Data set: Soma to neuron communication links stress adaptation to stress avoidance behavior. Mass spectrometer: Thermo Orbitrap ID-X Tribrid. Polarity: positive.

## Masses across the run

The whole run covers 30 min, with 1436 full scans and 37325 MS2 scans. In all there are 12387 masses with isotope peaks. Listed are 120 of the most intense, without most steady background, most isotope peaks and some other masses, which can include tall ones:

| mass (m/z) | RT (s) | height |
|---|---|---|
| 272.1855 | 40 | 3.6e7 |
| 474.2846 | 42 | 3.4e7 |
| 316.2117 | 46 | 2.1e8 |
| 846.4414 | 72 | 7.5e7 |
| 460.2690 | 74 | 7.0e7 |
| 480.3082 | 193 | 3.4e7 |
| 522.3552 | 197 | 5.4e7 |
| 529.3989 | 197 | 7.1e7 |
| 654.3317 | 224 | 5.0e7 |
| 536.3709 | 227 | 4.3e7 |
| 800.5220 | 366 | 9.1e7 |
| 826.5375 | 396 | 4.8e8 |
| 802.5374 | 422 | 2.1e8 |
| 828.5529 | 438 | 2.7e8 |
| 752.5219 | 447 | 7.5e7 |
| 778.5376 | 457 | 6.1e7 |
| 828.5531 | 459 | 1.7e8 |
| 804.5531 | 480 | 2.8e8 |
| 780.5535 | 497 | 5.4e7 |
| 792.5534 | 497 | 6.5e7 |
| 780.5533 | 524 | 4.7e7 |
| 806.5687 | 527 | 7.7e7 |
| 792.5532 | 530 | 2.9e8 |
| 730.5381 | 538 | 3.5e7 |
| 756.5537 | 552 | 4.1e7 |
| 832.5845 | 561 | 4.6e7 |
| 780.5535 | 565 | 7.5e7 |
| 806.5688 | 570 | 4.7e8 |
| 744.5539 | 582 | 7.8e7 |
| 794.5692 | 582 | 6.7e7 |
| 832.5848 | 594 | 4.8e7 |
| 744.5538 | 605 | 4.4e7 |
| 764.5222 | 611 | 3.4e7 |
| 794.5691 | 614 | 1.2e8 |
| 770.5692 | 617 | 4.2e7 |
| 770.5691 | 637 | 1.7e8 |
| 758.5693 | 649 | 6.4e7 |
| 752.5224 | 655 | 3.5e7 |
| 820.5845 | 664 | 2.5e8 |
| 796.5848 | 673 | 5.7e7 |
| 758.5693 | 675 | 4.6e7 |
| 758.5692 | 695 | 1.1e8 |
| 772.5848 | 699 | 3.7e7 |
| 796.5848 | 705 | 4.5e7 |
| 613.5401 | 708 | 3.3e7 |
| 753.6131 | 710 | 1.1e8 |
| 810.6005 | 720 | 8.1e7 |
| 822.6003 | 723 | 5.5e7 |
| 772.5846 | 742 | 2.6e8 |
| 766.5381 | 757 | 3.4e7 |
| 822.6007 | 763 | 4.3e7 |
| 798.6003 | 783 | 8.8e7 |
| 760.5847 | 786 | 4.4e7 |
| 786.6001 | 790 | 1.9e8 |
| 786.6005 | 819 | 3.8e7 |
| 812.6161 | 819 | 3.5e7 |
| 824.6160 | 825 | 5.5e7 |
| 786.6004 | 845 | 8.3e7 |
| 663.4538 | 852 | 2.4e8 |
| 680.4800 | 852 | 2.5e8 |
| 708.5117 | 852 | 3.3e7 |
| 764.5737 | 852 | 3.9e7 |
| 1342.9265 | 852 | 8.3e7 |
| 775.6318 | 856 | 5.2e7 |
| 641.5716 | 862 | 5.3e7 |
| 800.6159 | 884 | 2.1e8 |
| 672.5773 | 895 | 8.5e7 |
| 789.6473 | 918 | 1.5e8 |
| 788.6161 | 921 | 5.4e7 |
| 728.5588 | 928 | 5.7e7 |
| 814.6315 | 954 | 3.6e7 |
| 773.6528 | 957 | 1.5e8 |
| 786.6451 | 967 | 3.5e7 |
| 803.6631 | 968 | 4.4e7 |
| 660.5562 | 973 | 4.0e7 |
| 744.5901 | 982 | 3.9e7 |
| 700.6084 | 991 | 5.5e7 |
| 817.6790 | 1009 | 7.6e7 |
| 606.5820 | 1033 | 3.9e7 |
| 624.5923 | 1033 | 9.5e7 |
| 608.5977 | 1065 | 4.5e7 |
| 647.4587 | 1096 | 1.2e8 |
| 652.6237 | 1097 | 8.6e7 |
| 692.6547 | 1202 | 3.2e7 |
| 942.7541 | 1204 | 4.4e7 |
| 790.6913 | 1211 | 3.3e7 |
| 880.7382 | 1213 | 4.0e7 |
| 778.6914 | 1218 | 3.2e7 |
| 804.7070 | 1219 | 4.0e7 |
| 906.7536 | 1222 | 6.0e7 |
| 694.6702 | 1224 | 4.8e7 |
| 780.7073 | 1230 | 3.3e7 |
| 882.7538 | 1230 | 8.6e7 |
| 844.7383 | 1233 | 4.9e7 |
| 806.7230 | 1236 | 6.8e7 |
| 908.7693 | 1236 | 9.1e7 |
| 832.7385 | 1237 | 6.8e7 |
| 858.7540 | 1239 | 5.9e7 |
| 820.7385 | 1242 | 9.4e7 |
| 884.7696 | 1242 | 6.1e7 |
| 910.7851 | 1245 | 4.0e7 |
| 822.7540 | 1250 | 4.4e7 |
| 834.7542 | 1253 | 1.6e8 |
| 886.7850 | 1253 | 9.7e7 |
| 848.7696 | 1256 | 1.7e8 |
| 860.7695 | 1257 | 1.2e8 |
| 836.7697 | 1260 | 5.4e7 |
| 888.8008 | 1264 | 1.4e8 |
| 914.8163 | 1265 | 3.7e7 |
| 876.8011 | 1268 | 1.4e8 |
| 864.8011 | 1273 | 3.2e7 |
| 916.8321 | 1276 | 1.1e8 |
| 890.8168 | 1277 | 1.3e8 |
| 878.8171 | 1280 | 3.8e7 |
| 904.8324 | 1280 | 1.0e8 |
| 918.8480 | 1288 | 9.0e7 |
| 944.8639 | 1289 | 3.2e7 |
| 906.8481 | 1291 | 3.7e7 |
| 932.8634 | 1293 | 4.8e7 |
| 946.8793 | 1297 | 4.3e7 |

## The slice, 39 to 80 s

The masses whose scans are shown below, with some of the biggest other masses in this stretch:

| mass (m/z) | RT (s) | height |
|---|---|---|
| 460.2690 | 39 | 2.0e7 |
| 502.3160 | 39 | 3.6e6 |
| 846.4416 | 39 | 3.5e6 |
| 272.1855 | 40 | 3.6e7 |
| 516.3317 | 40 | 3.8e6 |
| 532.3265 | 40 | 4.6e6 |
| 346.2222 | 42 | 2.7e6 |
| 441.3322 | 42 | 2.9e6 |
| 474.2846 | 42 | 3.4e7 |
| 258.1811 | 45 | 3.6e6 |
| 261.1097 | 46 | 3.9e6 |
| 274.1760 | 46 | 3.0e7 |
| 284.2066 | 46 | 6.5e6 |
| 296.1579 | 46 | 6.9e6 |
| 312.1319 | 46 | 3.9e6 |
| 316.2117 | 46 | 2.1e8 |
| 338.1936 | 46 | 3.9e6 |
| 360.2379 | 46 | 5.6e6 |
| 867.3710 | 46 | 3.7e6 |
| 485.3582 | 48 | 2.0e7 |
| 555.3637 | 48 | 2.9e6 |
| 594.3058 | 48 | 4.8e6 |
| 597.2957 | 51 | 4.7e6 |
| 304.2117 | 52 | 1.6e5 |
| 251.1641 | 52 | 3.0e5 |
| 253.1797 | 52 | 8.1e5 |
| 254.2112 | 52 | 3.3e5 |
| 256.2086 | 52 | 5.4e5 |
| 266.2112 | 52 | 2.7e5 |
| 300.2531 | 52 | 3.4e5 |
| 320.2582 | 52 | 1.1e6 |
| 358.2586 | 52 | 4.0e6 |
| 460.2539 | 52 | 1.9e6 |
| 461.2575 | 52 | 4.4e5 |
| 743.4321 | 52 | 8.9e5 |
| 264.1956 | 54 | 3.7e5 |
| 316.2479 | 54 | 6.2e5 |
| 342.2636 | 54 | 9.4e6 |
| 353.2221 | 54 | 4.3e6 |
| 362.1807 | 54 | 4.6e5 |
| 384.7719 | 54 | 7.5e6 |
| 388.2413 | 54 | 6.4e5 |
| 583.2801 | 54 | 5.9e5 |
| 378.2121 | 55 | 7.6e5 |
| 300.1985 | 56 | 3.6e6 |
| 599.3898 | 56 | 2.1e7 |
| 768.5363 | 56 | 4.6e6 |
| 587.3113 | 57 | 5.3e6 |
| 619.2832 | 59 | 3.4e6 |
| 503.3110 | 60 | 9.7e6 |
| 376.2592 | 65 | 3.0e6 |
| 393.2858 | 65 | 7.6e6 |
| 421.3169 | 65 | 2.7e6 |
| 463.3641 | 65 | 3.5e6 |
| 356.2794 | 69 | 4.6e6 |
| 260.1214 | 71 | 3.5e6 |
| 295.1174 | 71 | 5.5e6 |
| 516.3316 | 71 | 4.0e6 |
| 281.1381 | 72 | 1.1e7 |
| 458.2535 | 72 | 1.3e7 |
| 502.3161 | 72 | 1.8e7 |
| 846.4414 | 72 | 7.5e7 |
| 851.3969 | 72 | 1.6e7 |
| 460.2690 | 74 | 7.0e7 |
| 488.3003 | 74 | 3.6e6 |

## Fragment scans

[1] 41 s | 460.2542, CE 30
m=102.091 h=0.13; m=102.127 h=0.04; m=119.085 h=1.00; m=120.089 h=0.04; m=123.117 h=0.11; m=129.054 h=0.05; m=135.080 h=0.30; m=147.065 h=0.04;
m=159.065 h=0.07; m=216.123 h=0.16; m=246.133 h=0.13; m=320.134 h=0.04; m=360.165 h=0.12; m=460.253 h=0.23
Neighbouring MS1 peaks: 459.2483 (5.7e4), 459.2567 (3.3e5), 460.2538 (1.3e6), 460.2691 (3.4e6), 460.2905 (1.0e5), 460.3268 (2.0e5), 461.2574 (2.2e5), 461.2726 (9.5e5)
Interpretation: Formula candidates: C22H38NO9+, score 0.85. If C22H38NO9+: fragment formulas: 360.165 C16H26NO8+, 246.133 C11H20NO5+, 216.123 C10H18NO4+, 159.065 C7H11O4+, 135.080 C9H11O+, 129.054 C6H9O3+, 123.117 C9H15+, 119.085 C9H11+. The spectrum may be mixed.

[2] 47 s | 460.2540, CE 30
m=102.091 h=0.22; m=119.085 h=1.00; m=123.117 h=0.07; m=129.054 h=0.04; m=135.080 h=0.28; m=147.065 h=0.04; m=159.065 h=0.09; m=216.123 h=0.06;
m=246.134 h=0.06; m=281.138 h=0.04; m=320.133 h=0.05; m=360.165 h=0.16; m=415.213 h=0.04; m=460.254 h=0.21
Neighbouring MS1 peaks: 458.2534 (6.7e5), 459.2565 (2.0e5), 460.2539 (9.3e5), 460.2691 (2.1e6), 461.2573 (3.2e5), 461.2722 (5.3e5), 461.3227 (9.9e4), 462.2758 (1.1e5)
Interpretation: Formula candidates: C22H38NO9+, score 0.88. If C22H38NO9+: assigned product ions: 360.165 C16H26NO8+, 320.133 C13H22NO8+, 246.134 C11H20NO5+, 216.123 C10H18NO4+, 159.065 C7H11O4+, 135.080 C9H11O+, 123.117 C9H15+, 119.085 C9H11+. The spectrum may be mixed.

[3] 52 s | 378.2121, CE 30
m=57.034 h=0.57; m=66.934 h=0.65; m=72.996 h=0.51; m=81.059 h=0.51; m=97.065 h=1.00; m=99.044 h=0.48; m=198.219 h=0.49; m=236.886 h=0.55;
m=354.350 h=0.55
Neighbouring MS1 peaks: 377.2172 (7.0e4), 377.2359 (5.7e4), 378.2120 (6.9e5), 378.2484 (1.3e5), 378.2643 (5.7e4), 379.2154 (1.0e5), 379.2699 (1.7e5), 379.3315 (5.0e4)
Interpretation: Composition C17H32NO8+; not identified further. A better scan would help confirm this.

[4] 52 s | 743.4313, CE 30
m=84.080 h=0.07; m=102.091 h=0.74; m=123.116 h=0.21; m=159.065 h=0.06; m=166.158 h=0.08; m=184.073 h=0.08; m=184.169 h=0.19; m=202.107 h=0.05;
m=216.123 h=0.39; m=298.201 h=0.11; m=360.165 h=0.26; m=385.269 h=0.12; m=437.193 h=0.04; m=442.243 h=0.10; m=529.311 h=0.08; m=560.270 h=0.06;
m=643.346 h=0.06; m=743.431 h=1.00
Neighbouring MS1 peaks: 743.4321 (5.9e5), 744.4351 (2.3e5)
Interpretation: Small ions: 166.158 C11H20N+, 123.116 C9H15+, 102.091 C5H12NO+, 84.080 C5H10N+.

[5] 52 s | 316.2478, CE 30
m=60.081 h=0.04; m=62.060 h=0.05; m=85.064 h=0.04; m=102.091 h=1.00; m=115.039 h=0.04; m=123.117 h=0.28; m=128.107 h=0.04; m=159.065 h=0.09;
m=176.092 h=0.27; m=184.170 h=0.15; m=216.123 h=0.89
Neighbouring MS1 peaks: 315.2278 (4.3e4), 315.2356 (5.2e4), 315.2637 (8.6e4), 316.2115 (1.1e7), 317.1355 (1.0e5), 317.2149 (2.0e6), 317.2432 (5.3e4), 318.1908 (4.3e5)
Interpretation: Tentative composition C17H34NO4+. Estimated probability 0.55. The spectrum may be mixed.
Assigned peaks: 62.060 = C2H8NO+; 102.091 = C5H12NO+; 123.117 = C9H15+; 159.065 = C7H11O4+; 176.092 = C7H14NO4+; 184.170 = C11H22NO+; 216.123 = C10H18NO4+

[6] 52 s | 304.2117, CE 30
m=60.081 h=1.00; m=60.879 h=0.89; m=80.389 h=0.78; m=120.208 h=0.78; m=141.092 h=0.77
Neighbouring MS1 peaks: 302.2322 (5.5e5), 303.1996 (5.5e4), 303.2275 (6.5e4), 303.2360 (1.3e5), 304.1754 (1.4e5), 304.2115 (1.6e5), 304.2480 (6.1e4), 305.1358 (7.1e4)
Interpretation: Composition C15H30NO5+; not identified further. A better scan would help confirm this. Much of the strong signal is not assigned to this ion. The spectrum may be mixed.

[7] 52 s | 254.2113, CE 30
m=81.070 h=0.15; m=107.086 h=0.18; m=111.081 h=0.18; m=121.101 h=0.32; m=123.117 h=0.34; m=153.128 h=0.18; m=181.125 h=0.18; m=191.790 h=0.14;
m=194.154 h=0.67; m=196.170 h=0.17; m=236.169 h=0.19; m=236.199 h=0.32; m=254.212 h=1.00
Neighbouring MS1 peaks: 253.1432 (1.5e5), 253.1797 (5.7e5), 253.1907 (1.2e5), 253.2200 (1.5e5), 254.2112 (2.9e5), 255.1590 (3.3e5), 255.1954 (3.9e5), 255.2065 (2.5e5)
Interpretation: Tentative composition C15H28NO2+. Estimated probability 0.88.
Assigned peaks: 81.070 = C6H9+; 107.086 = C8H11+; 111.081 = C7H11O+; 121.101 = C9H13+; 123.117 = C9H15+; 153.128 = C10H17O+; 194.154 = C12H20NO+ (loss of C3H8O); 196.170 = C12H22NO+ (loss of C3H6O); 254.212 = C15H28NO2+ precursor

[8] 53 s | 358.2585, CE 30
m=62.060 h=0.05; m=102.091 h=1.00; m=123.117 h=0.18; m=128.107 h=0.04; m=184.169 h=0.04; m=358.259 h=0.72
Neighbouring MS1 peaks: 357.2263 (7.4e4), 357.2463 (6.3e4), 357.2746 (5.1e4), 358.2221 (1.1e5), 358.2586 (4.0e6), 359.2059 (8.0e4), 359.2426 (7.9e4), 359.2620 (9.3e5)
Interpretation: Tentative composition C19H36NO5+. Estimated probability 0.61.
Assigned peaks: 62.060 = C2H8NO+; 102.091 = C5H12NO+; 123.117 = C9H15+; 128.107 = C7H14NO+; 358.259 = C19H36NO5+ precursor
Chance of each structure for C19H35NO5 [M+H]+: CCCCOC(=O)CCC(=O)OC1CC(C)(C)N(CCO)C(C)(C)C1 (in silico), p=0.12; other, p=0.88

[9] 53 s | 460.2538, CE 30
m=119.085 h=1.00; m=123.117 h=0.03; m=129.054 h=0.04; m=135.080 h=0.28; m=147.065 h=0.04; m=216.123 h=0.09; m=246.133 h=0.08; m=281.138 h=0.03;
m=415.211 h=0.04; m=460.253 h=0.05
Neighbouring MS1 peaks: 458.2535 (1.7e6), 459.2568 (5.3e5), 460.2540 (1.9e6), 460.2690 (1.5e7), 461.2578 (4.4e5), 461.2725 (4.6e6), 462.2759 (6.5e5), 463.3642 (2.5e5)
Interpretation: Formula candidates: C22H38NO9+, score 0.92. If right, neutral C22H34O9, [M+NH4]+. If C22H38NO9+: assigned ions: 246.133 C11H20NO5+, 216.123 C10H18NO4+, 135.080 C9H11O+, 129.054 C6H9O3+, 119.085 C9H11+. The spectrum may be mixed.

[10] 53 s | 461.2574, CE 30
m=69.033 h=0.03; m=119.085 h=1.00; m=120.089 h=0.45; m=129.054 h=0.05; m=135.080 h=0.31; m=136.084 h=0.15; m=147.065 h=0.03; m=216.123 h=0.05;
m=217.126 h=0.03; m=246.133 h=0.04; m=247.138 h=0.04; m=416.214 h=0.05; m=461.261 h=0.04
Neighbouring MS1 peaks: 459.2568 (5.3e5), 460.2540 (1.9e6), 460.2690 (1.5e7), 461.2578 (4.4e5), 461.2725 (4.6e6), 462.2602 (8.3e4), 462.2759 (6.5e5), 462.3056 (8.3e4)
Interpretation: Small ions: 135.080 C9H11O+, 119.085 C9H11+. The spectrum may be mixed.

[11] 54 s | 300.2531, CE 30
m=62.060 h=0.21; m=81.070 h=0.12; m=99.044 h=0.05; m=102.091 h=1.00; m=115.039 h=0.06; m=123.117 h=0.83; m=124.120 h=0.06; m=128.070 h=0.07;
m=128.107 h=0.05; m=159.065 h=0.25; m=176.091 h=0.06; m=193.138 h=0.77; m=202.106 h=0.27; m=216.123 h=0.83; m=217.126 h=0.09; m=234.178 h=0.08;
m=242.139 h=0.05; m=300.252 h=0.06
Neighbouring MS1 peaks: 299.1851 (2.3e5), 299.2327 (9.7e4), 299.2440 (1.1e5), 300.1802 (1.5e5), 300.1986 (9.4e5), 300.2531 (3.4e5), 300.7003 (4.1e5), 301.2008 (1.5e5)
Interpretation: Tentative composition C17H34NO3+. A better scan would help confirm this. Estimated probability 0.72. The spectrum may be mixed.
Assigned peaks: 62.060 = C2H8NO+; 81.070 = C6H9+; 99.044 = C5H7O2+; 102.091 = C5H12NO+; 115.039 = C5H7O3+; 123.117 = C9H15+; 128.070 = C6H10NO2+; 128.107 = C7H14NO+; 300.252 = C17H34NO3+ precursor

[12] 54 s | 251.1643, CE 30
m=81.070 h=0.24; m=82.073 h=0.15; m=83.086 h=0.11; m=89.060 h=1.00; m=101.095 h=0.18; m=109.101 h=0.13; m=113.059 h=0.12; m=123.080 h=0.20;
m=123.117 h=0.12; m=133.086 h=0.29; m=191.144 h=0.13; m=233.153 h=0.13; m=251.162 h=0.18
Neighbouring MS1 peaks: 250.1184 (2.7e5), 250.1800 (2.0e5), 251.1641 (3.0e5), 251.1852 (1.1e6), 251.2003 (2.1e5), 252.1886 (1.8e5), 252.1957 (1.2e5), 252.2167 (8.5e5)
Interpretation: Likely formula C15H22O3 ([M+H]+, ion C15H23O3+). Estimated probability 0.93.
Assigned peaks: 81.070 = C6H9+; 83.086 = C6H11+; 101.095 = C6H13O+; 109.101 = C8H13+; 113.059 = C6H9O2+; 123.080 = C8H11O+; 123.117 = C9H15+; 233.153 = C15H21O2+ (loss of H2O); 251.162 = C15H23O3+ precursor

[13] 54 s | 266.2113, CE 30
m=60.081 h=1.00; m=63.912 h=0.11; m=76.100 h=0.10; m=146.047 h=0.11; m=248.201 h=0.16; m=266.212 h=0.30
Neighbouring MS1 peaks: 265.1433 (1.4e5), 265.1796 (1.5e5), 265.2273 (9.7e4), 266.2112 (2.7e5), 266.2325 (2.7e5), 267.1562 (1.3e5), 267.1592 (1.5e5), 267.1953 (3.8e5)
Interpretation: Composition C16H28NO2+; not identified further. Estimated probability 0.94.
Assigned peaks: 60.081 = C3H10N+; 248.201 = C16H26NO+ (loss of H2O); 266.212 = C16H28NO2+ precursor

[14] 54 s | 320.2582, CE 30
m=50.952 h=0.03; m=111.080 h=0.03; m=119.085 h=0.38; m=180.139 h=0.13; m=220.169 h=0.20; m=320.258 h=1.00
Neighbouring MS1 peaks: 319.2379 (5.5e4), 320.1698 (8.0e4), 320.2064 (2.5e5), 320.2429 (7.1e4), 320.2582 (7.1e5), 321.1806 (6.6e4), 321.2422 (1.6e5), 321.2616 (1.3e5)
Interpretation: Likely formula C20H33NO2 ([M+H]+, ion C20H34NO2+). Estimated probability 0.72.
Assigned peaks: 111.080 = C7H11O+; 119.085 = C9H11+; 180.139 = C11H18NO+; 220.169 = C14H22NO+; 320.258 = C20H34NO2+ precursor

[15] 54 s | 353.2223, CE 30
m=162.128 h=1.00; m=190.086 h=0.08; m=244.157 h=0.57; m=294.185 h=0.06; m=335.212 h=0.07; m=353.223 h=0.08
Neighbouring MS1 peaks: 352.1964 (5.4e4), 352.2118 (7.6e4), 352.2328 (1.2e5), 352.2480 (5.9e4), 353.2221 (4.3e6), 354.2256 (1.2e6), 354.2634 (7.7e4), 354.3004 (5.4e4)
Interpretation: Composition C22H29N2O2+; not identified further. Estimated probability 1.00.
Assigned peaks: 162.128 = C11H16N+; 190.086 = C11H12NO2+; 244.157 = C15H20N2O+•; 294.185 = C20H24NO+ (loss of C2H5NO); 335.212 = C22H27N2O+ (loss of H2O); 353.223 = C22H29N2O2+ precursor

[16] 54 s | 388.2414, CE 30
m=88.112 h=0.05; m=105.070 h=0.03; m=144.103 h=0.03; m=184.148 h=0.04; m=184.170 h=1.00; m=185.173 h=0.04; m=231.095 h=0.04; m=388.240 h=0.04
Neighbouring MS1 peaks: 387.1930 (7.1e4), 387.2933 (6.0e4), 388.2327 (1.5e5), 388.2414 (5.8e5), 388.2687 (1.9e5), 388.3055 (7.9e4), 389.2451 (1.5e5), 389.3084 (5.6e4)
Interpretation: Formula candidates: C22H34N3OS+, score 0.65. If right, neutral C22H33N3OS, [M+H]+. If C22H34N3OS+: fragments: 231.095 C13H15N2S+, 184.170 C11H22NO+, 88.112 C5H14N+.

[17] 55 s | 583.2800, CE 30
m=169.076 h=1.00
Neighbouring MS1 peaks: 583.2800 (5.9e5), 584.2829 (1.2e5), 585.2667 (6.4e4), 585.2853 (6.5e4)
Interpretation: Small ions: 169.076 C11H9N2+. Formula candidates: C35H39N2O6+, score 0.32.

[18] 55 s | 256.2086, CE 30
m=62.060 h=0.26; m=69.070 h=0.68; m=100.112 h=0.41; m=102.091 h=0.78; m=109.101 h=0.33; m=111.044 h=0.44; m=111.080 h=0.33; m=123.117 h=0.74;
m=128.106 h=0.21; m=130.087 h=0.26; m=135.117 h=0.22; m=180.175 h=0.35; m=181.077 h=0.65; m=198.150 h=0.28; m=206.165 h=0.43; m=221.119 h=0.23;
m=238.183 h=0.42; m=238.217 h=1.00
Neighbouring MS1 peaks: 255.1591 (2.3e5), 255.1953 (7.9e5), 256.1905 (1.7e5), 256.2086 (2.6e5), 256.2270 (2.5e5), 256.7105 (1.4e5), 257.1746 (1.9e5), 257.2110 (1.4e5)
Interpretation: Tentative composition C15H28NO2+. The selected precursor is its M+2 isotope peak. Estimated probability 0.73. The spectrum may be mixed.

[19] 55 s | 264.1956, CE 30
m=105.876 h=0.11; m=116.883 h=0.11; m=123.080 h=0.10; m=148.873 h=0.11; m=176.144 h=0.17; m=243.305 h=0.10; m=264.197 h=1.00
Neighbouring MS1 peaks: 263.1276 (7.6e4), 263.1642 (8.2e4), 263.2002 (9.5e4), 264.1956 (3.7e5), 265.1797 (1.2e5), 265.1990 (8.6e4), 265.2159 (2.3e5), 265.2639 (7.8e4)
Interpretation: Composition C16H26NO2+; not identified further. A better scan would help confirm this.

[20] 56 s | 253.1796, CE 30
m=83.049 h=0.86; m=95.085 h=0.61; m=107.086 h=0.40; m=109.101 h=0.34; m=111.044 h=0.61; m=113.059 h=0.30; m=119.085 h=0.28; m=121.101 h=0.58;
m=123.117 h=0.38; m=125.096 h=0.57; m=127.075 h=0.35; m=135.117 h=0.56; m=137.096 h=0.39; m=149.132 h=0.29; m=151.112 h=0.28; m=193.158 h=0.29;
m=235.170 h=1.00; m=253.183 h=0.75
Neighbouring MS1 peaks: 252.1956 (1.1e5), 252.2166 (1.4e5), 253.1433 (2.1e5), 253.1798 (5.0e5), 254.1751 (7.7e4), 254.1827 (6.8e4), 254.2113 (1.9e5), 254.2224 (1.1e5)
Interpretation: Mass differences fit C2H4O2 to 193.158. Small ions: 151.112 C10H15O+, 149.132 C11H17+, 137.096 C9H13O+, 135.117 C10H15+, 127.075 C7H11O2+, 125.096 C8H13O+, 121.101 C9H13+, 119.085 C9H11+, 113.059 C6H9O2+, 111.044 C6H7O2+, 109.101 C8H13+, 107.086 C8H11+, 95.085 C7H11+, 83.049 C5H7O+.

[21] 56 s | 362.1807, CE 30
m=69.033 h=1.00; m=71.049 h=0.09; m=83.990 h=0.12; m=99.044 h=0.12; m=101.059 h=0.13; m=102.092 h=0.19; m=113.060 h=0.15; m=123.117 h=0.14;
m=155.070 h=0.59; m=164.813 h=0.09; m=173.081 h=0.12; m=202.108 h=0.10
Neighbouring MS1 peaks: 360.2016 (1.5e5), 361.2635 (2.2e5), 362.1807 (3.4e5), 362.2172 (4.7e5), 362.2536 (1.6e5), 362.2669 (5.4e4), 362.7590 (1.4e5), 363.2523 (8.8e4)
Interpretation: Tentative composition C16H28NO8+. Estimated probability 0.67. The spectrum may be mixed.
Assigned peaks: 69.033 = C4H5O+; 71.049 = C4H7O+; 99.044 = C5H7O2+; 101.059 = C5H9O2+; 113.060 = C6H9O2+; 123.117 = C9H15+; 155.070 = C8H11O3+; 173.081 = C8H13O4+; 202.108 = C9H16NO4+
Chance of each structure for C16H24O8 [M+NH4]+: CC1CC(=O)OC(C)CC(=O)OC(C)CC(=O)OC(C)CC(=O)O1, p=0.36; CCC1OC(=O)C(CC)OC(=O)C(CC)OC(=O)C(CC)OC1=O, p=0.05; C=C(C)C(=O)OCCC(=O)OC(C1COC(C)O1)C1COC(C)O1, p=0.04; other, p=0.55

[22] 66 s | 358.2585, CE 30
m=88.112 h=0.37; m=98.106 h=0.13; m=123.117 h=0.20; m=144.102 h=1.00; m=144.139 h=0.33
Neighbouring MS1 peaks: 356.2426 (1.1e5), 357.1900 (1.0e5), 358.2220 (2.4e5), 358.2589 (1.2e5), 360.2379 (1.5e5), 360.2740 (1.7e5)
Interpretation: Tentative composition C19H36NO5+. Estimated probability 0.57. The spectrum may be mixed.
Assigned peaks: 88.112 = C5H14N+; 123.117 = C9H15+; 144.102 = C7H14NO2+; 144.139 = C8H18NO+

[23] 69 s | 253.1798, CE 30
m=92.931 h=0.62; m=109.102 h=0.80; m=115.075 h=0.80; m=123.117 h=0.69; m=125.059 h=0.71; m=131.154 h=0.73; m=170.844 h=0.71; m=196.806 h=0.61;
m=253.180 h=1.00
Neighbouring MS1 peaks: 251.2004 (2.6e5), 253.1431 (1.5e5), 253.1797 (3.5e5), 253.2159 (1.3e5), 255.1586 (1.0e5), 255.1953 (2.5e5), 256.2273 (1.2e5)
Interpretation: Tentative composition C15H25O3+. Estimated probability 0.88.
Assigned peaks: 109.102 = C8H13+; 115.075 = C6H11O2+; 123.117 = C9H15+; 125.059 = C7H9O2+; 253.180 = C15H25O3+ precursor

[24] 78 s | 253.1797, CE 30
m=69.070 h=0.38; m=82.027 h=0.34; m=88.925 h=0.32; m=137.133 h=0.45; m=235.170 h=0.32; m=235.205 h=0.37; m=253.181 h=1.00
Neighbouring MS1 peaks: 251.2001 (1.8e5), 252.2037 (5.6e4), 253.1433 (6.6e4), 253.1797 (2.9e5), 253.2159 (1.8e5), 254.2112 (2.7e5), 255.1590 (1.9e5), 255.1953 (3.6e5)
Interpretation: Composition C15H25O3+; not identified further. Estimated probability 0.93.
Assigned peaks: 69.070 = C5H9+; 137.133 = C10H17+; 235.170 = C15H23O2+ (loss of H2O); 253.181 = C15H25O3+ precursor

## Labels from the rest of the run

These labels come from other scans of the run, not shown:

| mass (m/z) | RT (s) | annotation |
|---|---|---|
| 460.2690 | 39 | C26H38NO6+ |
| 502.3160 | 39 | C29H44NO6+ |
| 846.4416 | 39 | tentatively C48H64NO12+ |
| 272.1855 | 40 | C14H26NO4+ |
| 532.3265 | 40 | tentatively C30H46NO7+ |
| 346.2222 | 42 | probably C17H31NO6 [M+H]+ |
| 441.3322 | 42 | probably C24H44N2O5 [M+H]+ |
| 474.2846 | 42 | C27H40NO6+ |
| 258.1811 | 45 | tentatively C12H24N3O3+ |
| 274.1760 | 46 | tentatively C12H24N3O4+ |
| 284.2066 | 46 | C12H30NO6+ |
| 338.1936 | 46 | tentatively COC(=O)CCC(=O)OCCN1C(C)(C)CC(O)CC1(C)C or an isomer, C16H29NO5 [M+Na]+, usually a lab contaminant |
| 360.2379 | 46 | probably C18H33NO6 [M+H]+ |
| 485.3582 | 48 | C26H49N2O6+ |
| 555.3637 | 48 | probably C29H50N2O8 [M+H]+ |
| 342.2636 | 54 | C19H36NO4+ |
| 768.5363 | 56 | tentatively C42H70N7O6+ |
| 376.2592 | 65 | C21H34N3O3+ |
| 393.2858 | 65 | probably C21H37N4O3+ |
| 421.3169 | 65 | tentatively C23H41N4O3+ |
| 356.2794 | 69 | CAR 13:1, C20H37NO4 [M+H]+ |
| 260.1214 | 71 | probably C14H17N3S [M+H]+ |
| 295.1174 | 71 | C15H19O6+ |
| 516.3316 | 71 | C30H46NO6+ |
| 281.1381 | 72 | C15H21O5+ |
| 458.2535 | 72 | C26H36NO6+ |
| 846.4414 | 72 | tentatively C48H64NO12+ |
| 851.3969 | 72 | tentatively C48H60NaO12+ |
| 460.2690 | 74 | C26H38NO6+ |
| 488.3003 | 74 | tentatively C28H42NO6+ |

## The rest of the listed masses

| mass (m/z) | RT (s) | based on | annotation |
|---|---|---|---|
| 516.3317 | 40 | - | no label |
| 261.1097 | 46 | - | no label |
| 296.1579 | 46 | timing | probably [M+Na]+ of the molecule that gives 274.1760 (tentatively C12H23N3O4) |
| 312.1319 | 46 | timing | probably [M+K]+ of the molecule that gives 274.1760 (tentatively C12H23N3O4) |
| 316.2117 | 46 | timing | probably [M+H]+ of the molecule that gives 338.1936 (tentatively COC(=O)CCC(=O)OCCN1C(C)(C)CC(O)CC1(C)C or an isomer), usually a lab contaminant |
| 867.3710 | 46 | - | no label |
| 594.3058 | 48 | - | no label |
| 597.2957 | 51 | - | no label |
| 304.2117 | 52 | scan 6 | probably C15H30NO5+ (the spectrum may be mixed) |
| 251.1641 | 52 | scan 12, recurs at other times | probably C15H22O3 [M+H]+ (perhaps background, or a peak's tail) |
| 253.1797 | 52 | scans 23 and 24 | tentatively C15H25O3+ |
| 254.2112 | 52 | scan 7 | tentatively C15H28NO2+ |
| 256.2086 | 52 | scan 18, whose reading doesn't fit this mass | no label |
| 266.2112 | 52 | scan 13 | C16H28NO2+ |
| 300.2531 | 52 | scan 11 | tentatively C17H34NO3+ (the spectrum may be mixed) |
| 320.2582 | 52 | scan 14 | probably C20H33NO2 [M+H]+ |
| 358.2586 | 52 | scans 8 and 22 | tentatively C19H36NO5+ |
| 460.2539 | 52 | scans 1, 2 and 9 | no label |
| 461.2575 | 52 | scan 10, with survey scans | probably an isotope peak of 460.2539 |
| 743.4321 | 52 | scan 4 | no label |
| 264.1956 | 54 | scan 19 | probably C16H26NO2+ |
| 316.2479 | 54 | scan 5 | tentatively C17H34NO4+ (the spectrum may be mixed) |
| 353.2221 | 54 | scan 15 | C22H29N2O2+ |
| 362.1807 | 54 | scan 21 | tentatively C16H28NO8+ (the spectrum may be mixed) |
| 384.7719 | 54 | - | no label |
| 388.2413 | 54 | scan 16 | no label |
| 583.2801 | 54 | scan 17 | no label |
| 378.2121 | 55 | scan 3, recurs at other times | probably C17H32NO8+ (perhaps background, or a peak's tail) |
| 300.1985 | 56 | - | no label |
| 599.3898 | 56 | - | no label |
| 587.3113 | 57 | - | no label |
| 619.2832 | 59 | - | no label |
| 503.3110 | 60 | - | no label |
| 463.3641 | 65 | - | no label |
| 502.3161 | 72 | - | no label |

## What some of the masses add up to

- At 46 s, 2 masses probably come from one molecule, tentatively COC(=O)CCC(=O)OCCN1C(C)(C)CC(O)CC1(C)C or an isomer (C16H29NO5), usually a lab contaminant: 338.1936 [M+Na]+ and 316.2117 [M+H]+.
- At 46 s, 3 masses probably come from one molecule, C12H23N3O4: 274.1760 [M+H]+, 296.1579 [M+Na]+ and 312.1319 [M+K]+.